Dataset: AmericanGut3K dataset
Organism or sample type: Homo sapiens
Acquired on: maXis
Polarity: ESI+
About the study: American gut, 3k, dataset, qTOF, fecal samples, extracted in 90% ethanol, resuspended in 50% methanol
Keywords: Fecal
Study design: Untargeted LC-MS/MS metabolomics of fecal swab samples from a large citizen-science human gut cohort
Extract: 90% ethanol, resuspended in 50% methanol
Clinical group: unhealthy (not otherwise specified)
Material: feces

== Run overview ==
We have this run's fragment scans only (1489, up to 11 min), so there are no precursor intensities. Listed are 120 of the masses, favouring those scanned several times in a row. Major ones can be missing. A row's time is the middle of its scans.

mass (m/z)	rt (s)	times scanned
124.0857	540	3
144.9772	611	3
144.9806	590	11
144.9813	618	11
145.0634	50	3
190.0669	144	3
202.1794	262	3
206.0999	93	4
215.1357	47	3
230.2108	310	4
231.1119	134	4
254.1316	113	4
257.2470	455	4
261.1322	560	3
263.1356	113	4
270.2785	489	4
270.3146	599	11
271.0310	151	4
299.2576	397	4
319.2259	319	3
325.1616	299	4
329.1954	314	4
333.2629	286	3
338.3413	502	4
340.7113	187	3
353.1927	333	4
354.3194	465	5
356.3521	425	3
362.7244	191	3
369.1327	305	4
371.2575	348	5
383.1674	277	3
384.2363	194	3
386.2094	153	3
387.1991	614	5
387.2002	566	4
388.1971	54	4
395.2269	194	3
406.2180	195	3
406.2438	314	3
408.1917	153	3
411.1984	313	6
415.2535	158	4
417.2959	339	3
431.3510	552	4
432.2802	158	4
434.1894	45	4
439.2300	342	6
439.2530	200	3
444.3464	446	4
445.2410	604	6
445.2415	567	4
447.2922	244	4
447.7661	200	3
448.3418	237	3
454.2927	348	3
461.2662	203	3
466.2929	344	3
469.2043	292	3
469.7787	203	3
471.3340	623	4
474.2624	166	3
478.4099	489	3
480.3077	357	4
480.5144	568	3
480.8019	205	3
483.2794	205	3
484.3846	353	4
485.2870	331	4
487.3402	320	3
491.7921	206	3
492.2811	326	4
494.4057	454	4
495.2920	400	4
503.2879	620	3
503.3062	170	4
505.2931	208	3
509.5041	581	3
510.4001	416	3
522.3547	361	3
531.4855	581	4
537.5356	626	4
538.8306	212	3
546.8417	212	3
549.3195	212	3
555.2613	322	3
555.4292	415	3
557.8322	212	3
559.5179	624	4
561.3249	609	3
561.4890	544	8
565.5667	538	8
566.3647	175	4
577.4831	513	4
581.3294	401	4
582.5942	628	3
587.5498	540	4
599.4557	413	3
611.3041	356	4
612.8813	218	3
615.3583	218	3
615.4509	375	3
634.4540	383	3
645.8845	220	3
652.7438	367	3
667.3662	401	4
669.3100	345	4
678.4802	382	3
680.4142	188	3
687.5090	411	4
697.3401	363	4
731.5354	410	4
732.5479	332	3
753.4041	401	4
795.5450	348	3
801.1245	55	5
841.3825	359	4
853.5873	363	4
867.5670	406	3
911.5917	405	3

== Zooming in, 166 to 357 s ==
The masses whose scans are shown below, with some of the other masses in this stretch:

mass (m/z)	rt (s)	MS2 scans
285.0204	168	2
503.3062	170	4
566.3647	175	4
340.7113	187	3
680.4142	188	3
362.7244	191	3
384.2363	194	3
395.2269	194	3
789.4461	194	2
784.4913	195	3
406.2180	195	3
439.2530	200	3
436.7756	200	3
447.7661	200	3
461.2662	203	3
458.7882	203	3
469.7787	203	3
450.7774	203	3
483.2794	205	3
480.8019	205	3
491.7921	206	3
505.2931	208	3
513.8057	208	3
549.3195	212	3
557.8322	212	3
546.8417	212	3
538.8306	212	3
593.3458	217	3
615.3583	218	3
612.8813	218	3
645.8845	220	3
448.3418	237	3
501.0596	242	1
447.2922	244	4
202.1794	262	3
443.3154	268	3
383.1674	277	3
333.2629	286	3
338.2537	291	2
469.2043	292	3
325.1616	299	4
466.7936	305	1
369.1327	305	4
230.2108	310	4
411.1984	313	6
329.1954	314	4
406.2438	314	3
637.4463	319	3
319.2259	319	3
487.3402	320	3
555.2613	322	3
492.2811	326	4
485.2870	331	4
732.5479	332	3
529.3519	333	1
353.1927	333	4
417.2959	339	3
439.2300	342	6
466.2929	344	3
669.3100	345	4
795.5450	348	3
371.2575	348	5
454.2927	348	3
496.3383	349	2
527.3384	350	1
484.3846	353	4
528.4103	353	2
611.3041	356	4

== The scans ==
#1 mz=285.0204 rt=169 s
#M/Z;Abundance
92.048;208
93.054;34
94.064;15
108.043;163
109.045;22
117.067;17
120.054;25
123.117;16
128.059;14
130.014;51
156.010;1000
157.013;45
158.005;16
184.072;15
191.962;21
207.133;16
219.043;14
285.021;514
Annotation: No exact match. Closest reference: Sulfadiazine, Nc1ccc(S(=O)(=O)Nc2ncccn2)cc1 ([M+H]+ 251.0597), shifted by +33.9610 (+Cl -H). (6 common, 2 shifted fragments) Formula C10H9ClN4O2S, [M+H]+. The scaffold is a hypothesis.
Peak formulas, by exact mass: 92.048 C6H6N+ | 94.064 C6H8N+ | 108.043 C4H4N4+• | 156.010 C6H6NO2S+ | 219.043 C10H8ClN4+ loss of H2O2S | 285.021 precursor

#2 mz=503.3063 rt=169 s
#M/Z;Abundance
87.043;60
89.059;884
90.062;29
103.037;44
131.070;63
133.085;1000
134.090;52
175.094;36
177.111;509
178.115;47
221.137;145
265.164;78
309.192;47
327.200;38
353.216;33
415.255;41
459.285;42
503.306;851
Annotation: Putatively undecaethylene glycol (C22H46O12, [M+H]+): OCCOCCOCCOCCOCCOCCOCCOCCOCCOCCOCCO. (Organooxygen compounds).
Peak formulas, by exact mass: 87.043 C4H7O2+ | 89.059 C4H9O2+ | 131.070 C6H11O3+ | 133.085 C6H13O3+ | 221.137 C10H21O5+ | 265.164 C12H25O6+ | 327.200 C14H31O8+ | 503.306 precursor

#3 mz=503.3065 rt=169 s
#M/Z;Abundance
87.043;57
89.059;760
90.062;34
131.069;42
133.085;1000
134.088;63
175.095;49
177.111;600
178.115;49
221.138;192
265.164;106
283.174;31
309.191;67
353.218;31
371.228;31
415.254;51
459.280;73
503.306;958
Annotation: [M+H]+, C22H46O12, C(COCCOCCOCCOCCOCCO)OCCOCCOCCOCCOCCO, undecaethylene glycol [level 2] Isomers are not excluded. (Organooxygen compounds).
Peak formulas, by exact mass: 87.043 C4H7O2+ | 89.059 C4H9O2+ | 131.069 C6H11O3+ | 133.085 C6H13O3+ | 175.095 C8H15O4+ | 221.138 C10H21O5+ | 265.164 C12H25O6+ | 283.174 C12H27O7+ | 503.306 precursor

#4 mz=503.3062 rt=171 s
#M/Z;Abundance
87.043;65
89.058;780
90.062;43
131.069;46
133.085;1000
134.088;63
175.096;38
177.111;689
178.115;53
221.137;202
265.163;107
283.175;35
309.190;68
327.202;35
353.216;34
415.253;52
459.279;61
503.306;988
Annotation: [M+H]+, C22H46O12, OCCOCCOCCOCCOCCOCCOCCOCCOCCOCCOCCO, undecaethylene glycol [level 2]. (Organooxygen compounds).
Peak formulas, by exact mass: 87.043 C4H7O2+ | 89.058 C4H9O2+ | 131.069 C6H11O3+ | 133.085 C6H13O3+ | 175.096 C8H15O4+ | 221.137 C10H21O5+ | 265.163 C12H25O6+ | 283.175 C12H27O7+ | 503.306 precursor

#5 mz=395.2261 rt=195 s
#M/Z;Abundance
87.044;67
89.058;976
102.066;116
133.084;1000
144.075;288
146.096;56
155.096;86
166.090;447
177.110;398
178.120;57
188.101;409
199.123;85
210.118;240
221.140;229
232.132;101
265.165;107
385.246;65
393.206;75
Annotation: By mass alone: 146.096 C10H12N+, 144.075 C5H10N3O2+, 89.058 C4H9O2+, 87.044 C4H7O2+. Possible markers: 89.058 (polyethylene glycol unit). Formula: undetermined. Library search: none.

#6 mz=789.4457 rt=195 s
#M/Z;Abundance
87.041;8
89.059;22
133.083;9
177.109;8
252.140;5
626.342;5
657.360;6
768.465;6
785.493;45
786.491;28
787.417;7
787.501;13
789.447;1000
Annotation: Ion formula probably C34H70NaO18+. Another ion of the same compound would help confirm this.

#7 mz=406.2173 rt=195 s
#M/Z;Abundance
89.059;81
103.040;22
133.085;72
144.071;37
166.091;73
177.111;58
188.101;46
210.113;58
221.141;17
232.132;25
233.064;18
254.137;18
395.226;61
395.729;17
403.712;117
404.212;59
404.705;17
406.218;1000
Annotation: Ion formula probably C20H33NNaO6+. Another ion of the same compound would help confirm this.

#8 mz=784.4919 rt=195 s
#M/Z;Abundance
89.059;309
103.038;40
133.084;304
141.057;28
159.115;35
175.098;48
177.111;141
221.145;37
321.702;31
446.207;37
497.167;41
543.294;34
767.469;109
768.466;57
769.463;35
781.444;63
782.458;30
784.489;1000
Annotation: [M+NH4]+ of C34H70O18, probably HO-PEG17-OH, OCCOCCOCCOCCOCCOCCOCCOCCOCCOCCOCCOCCOCCOCCOCCOCCOCCO. A better scan would help confirm this.
Chance of each structure for C34H70O18 [M+NH4]+: 83% HO-PEG17-OH, OCCOCCOCCOCCOCCOCCOCCOCCOCCOCCOCCOCCOCCOCCOCCOCCOCCO | 17% none of these
Peak formulas, by exact mass: 89.059 C4H9O2+ | 103.038 C4H7O3+ | 133.084 C6H13O3+ | 175.098 C11H13NO+• | 784.489 precursor

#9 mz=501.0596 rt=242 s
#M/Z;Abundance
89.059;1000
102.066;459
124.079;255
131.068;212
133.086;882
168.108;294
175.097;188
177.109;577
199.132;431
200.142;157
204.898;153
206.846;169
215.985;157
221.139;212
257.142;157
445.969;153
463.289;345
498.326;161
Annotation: By mass alone: 133.086 C6H13O3+, 89.059 C4H9O2+. Possible markers: 133.086 (polyethylene glycol unit), 89.059 (polyethylene glycol unit). Formula: undetermined. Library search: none.

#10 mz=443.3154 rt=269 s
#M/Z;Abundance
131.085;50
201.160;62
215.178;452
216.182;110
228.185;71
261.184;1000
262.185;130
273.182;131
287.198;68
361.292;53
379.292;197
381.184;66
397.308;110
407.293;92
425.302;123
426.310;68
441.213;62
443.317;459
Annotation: The ion is C28H43O4+.
Chance of each structure for C28H42O4 [M+H]+: 20% Ilekudinnol B, C=C1C(O)C(O)CC2(C)C1CCC1C3CCC4(C(=O)O)CCC(C)C(C)C4C3=CCC12C | 4% CC1C(O)CCC2(C)C1CCC1(C)C3CCC4(C)CCC(C)(C(=O)O)CC4C3=CC(=O)C12 | 76% none of these
Peak formulas, by exact mass: 131.085 C10H11+ | 215.178 C16H23+ | 261.184 C17H25O2+ | 273.182 C18H25O2+ | 287.198 C19H27O2+ | 397.308 C27H41O2+ loss of CH2O2 | 407.293 C28H39O2+ loss of 2 H2O | 425.302 C28H41O3+ loss of H2O | 443.317 precursor

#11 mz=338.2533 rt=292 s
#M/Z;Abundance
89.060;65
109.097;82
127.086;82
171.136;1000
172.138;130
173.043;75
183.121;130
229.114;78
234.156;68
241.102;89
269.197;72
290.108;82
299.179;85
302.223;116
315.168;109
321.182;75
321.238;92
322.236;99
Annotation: The ion is C16H36NO6+. Another ion of the same compound would help confirm this.
Peak formulas, by exact mass: 171.136 C10H19O2+

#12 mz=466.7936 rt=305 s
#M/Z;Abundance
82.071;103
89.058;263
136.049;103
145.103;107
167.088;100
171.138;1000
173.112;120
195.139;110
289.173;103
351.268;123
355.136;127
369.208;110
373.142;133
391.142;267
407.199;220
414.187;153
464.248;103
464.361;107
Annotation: By mass alone: 171.138 C10H19O2+, 89.058 C4H9O2+. Possible markers: 89.058 (polyethylene glycol unit). Formula: undetermined. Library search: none.

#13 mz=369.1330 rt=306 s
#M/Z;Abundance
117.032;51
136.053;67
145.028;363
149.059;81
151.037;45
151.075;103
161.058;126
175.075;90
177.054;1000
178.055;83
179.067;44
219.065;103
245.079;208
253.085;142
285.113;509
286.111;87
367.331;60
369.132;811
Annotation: [M+H]+, C21H20O6, COc1cc(C=CC(=O)CC(=O)C=Cc2ccc(O)c(OC)c2)ccc1O, curcumin [level 2] Alternative with the same formula: COc1cc(C=CC(=O)C=C(O)C=Cc2ccc(O)c(OC)c2)ccc1O. Class: Phenylpropanoids and polyketides / Diarylheptanoids.
Peak formulas, by exact mass: 117.032 C8H5O+ | 145.028 C9H5O2+ | 149.059 C9H9O2+ | 151.075 C9H11O2+ | 161.058 C10H9O2+ | 175.075 C11H11O2+ | 177.054 C10H9O3+ | 219.065 C12H11O4+ | 245.079 C14H13O4+ | 253.085 C16H13O3+ | 369.132 precursor

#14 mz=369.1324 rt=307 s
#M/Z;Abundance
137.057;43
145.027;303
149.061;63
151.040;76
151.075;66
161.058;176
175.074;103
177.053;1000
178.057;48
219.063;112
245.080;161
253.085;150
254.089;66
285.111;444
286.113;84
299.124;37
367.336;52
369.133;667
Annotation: [M+H]+, C21H20O6, COc1cc(C=CC(=O)CC(=O)C=Cc2ccc(O)c(OC)c2)ccc1O, curcumin [level 2] Alternative with the same formula: COc1ccc(C=CC(=O)CC(=O)C=Cc2cccc(O)c2OC)cc1O. Compound class: Phenylpropanoids and polyketides / Diarylheptanoids.
Peak formulas, by exact mass: 145.027 C9H5O2+ | 151.075 C9H11O2+ | 161.058 C10H9O2+ | 175.074 C11H11O2+ | 177.053 C10H9O3+ | 219.063 C12H11O4+ | 245.080 C14H13O4+ | 253.085 C16H13O3+ | 285.111 C17H17O4+ loss of C4H4O2 | 369.133 precursor

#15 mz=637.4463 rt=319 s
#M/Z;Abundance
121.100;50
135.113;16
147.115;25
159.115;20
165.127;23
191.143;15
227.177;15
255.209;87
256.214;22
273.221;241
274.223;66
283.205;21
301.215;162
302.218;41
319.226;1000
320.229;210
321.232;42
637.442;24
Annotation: The ion is C40H61O6+.
Peak formulas, by exact mass: 121.100 C9H13+ | 255.209 C19H27+ | 273.221 C19H29O+ | 301.215 C20H29O2+ | 319.226 C20H31O3+ | 637.442 precursor

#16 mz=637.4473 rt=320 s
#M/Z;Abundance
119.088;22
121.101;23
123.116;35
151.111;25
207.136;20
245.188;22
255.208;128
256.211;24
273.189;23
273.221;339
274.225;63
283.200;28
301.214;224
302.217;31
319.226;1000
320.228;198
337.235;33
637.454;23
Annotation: The ion is C40H61O6+.
Peak formulas, by exact mass: 255.208 C19H27+ | 273.221 C19H29O+ | 301.214 C20H29O2+ | 319.226 C20H31O3+

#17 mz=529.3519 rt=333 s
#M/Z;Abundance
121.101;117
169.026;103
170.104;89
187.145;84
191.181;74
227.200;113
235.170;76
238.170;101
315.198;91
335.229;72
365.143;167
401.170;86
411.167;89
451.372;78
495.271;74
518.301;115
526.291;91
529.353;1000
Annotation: Ion formula probably C32H49O6+.

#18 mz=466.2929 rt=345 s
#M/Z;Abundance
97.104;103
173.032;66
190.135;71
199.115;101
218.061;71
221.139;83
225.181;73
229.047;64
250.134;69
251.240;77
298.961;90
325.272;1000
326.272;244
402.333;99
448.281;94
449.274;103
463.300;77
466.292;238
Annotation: Level 3: LPE 17:1 | C22H44NO7P | [M+H]+. The chain is known only by its carbons and double bonds.
Peak formulas, by exact mass: 325.272 C20H37O3+ | 448.281 C22H43NO6P+ loss of H2O | 466.292 precursor

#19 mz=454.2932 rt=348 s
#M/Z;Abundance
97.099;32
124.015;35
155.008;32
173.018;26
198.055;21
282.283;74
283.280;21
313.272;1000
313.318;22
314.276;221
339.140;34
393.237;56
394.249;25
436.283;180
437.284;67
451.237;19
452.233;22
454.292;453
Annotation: lysophosphatidylethanolamine; LPE 16:0; C21H44NO7P; [M+H]+. Branching and the place of the chain on the backbone are not determined.
Peak formulas, by exact mass: 313.272 C19H37O3+ | 393.237 C19H38O6P+ loss of C2H7NO | 454.292 precursor

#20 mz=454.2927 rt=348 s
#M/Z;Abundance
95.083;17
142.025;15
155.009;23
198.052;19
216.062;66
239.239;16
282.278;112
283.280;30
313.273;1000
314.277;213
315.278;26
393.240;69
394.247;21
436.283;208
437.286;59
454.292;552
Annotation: Lipid: LPE 16:0 (C21H44NO7P, [M+H]+).
Peak formulas, by exact mass: 216.062 C5H15NO6P+ | 282.278 C18H36NO+ | 313.273 C19H37O3+ | 393.240 C19H38O6P+ loss of C2H7NO | 454.292 precursor

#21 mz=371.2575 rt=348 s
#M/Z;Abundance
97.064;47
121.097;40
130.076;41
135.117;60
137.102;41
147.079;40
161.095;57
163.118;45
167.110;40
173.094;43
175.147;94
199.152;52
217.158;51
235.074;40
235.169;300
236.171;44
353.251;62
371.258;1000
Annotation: The ion is C24H35O3+.
Peak formulas, by exact mass: 97.064 C6H9O+ | 130.076 C10H10+• | 147.079 C10H11O+ | 161.095 C11H13O+ | 175.147 C13H19+ | 217.158 C15H21O+ | 235.169 C15H23O2+ | 371.258 precursor

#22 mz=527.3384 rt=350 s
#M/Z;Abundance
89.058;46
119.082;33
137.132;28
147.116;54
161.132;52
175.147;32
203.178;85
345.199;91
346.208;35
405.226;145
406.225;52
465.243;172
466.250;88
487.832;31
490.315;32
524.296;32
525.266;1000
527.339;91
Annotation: By mass alone: 161.132 C12H17+, 147.116 C11H15+. Formula: undetermined. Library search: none.

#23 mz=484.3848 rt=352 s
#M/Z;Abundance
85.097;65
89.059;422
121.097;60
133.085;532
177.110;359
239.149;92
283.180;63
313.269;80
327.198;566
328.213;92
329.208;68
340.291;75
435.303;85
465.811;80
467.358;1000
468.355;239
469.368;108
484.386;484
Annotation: Ion formula probably C24H54NO8+. A better scan would help confirm this.

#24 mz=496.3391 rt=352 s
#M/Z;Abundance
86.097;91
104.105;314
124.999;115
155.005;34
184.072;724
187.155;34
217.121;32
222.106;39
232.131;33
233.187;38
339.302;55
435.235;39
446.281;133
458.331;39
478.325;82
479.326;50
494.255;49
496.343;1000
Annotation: [M+H]+ of LPC 16:0, C24H50NO7P (rule-based lipid annotation). The spectrum gives chain length, not branching or attachment site.
Peak formulas, by exact mass: 86.097 C5H12N+ | 104.105 C5H14NO+ | 124.999 C2H6O4P+ | 184.072 C5H15NO4P+ | 217.121 C14H17O2+ | 232.131 C14H18NO2+ | 478.325 C24H49NO6P+ loss of H2O | 496.343 precursor

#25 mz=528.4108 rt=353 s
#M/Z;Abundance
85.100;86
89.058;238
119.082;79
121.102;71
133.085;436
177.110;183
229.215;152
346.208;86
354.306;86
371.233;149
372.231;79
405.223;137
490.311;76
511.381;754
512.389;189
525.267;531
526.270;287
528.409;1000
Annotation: Ion formula probably C26H58NO9+. A better scan would help confirm this.

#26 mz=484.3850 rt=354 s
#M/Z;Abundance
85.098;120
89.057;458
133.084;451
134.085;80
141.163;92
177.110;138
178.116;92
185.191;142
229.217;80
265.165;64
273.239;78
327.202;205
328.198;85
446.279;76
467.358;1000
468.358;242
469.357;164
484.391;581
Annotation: Neutral losses: NH3 to 467.358. Candidate ion formulas, none certain: C23H55N3O5P+, score 0.54. Assuming C23H55N3O5P+: peaks explained: 467.358 C23H52N2O5P+, 328.198 C12H31N3O5P+, 327.202 C13H32N2O5P+, 265.165 C11H26N2O3P+, 141.163 C10H21+. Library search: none.

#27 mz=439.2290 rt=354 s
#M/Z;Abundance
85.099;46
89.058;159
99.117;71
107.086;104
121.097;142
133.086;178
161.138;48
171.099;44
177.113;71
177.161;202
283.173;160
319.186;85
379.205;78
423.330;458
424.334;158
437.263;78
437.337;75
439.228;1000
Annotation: Likely formula C21H36O8 ([M+Na]+, ion C21H36NaO8+).

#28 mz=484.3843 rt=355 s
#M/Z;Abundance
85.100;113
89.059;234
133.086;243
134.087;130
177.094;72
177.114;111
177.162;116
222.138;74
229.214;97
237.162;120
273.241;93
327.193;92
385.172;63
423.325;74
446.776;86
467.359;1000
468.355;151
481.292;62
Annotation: Ion formula probably C24H54NO8+. A better scan would help confirm this.

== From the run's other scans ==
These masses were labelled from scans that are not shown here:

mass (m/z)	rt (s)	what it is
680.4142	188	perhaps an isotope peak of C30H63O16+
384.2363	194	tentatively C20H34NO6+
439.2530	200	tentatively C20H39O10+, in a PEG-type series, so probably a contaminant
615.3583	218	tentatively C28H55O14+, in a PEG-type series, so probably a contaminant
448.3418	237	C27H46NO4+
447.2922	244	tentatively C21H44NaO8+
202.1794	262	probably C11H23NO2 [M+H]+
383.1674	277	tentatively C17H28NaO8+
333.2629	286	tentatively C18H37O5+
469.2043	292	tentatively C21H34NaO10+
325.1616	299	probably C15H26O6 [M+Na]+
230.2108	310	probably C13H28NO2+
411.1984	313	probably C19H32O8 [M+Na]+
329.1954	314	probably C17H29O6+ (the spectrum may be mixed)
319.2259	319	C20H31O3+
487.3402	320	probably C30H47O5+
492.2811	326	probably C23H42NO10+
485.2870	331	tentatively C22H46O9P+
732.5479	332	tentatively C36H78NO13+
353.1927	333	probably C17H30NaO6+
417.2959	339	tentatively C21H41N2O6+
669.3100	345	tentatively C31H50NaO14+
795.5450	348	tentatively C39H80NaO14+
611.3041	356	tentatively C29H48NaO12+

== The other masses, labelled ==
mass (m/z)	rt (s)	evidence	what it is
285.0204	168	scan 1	probably C10H9ClN4O2S [M+H]+
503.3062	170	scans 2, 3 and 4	putatively undecaethylene glycol, C22H46O12 [M+H]+, usually a lab contaminant
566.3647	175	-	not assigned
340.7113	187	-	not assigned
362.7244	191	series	probably a PEG-type polymer or detergent, in a series 44.026 Da apart in neutral mass
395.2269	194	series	probably a PEG-type polymer or detergent, in a series 44.026 Da apart in neutral mass
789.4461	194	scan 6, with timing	probably [M+Na]+ of the molecule that gives 784.4913 (likely HO-PEG17-OH), usually a lab contaminant
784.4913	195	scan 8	likely HO-PEG17-OH, C34H70O18 [M+NH4]+, usually a lab contaminant
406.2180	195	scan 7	tentatively C20H33NNaO6+
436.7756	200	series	probably a PEG-type polymer or detergent, in a series 44.026 Da apart in neutral mass
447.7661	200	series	probably a PEG-type polymer or detergent, in a series 44.026 Da apart in neutral mass
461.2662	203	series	probably a PEG-type polymer or detergent, in a series 44.026 Da apart in neutral mass
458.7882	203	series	probably a PEG-type polymer or detergent, in a series 44.026 Da apart in neutral mass
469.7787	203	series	probably a PEG-type polymer or detergent, in a series 44.026 Da apart in neutral mass
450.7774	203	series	probably a PEG-type polymer or detergent, in a series 44.026 Da apart in neutral mass
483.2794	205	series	probably a PEG-type polymer or detergent, in a series 44.026 Da apart in neutral mass
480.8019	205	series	probably a PEG-type polymer or detergent, in a series 44.026 Da apart in neutral mass
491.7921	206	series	probably a PEG-type polymer or detergent, in a series 44.026 Da apart in neutral mass
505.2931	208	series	probably a PEG-type polymer or detergent, in a series 44.026 Da apart in neutral mass
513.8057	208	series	probably a PEG-type polymer or detergent, in a series 44.026 Da apart in neutral mass
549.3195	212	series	probably a PEG-type polymer or detergent, in a series 44.026 Da apart in neutral mass
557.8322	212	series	probably a PEG-type polymer or detergent, in a series 44.026 Da apart in neutral mass
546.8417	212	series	probably a PEG-type polymer or detergent, in a series 44.026 Da apart in neutral mass
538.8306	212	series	probably a PEG-type polymer or detergent, in a series 44.026 Da apart in neutral mass
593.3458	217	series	probably a PEG-type polymer or detergent, in a series 44.026 Da apart in neutral mass
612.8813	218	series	probably a PEG-type polymer or detergent, in a series 44.026 Da apart in neutral mass
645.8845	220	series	probably a PEG-type polymer or detergent, in a series 44.026 Da apart in neutral mass
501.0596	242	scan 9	not assigned
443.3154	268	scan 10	C28H43O4+
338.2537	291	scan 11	probably C16H36NO6+
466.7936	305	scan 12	not assigned
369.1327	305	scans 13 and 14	putatively curcumin or an isomer, C21H20O6 [M+H]+
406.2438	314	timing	probably [M+NH4]+ of the molecule that gives 411.1984 (C19H32O8)
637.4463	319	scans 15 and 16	C40H61O6+
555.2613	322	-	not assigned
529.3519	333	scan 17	tentatively C32H49O6+
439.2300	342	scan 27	probably C21H36O8 [M+Na]+
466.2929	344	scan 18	LPE 17:1, C22H44NO7P [M+H]+
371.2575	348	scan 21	C24H35O3+
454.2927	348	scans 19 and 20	LPE 16:0, C21H44NO7P [M+H]+
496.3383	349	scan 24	LPC 16:0, C24H50NO7P [M+H]+
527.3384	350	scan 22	not assigned
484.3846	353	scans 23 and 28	tentatively C24H54NO8+
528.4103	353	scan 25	tentatively C26H58NO9+

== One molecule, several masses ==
- At 195 s, 2 masses probably come from one molecule, likely HO-PEG17-OH (C34H70O18), usually a lab contaminant: 784.4913 [M+NH4]+ and 789.4461 [M+Na]+.
- At 313 s, 2 masses probably come from one molecule, C19H32O8: 411.1984 [M+Na]+ and 406.2438 [M+NH4]+.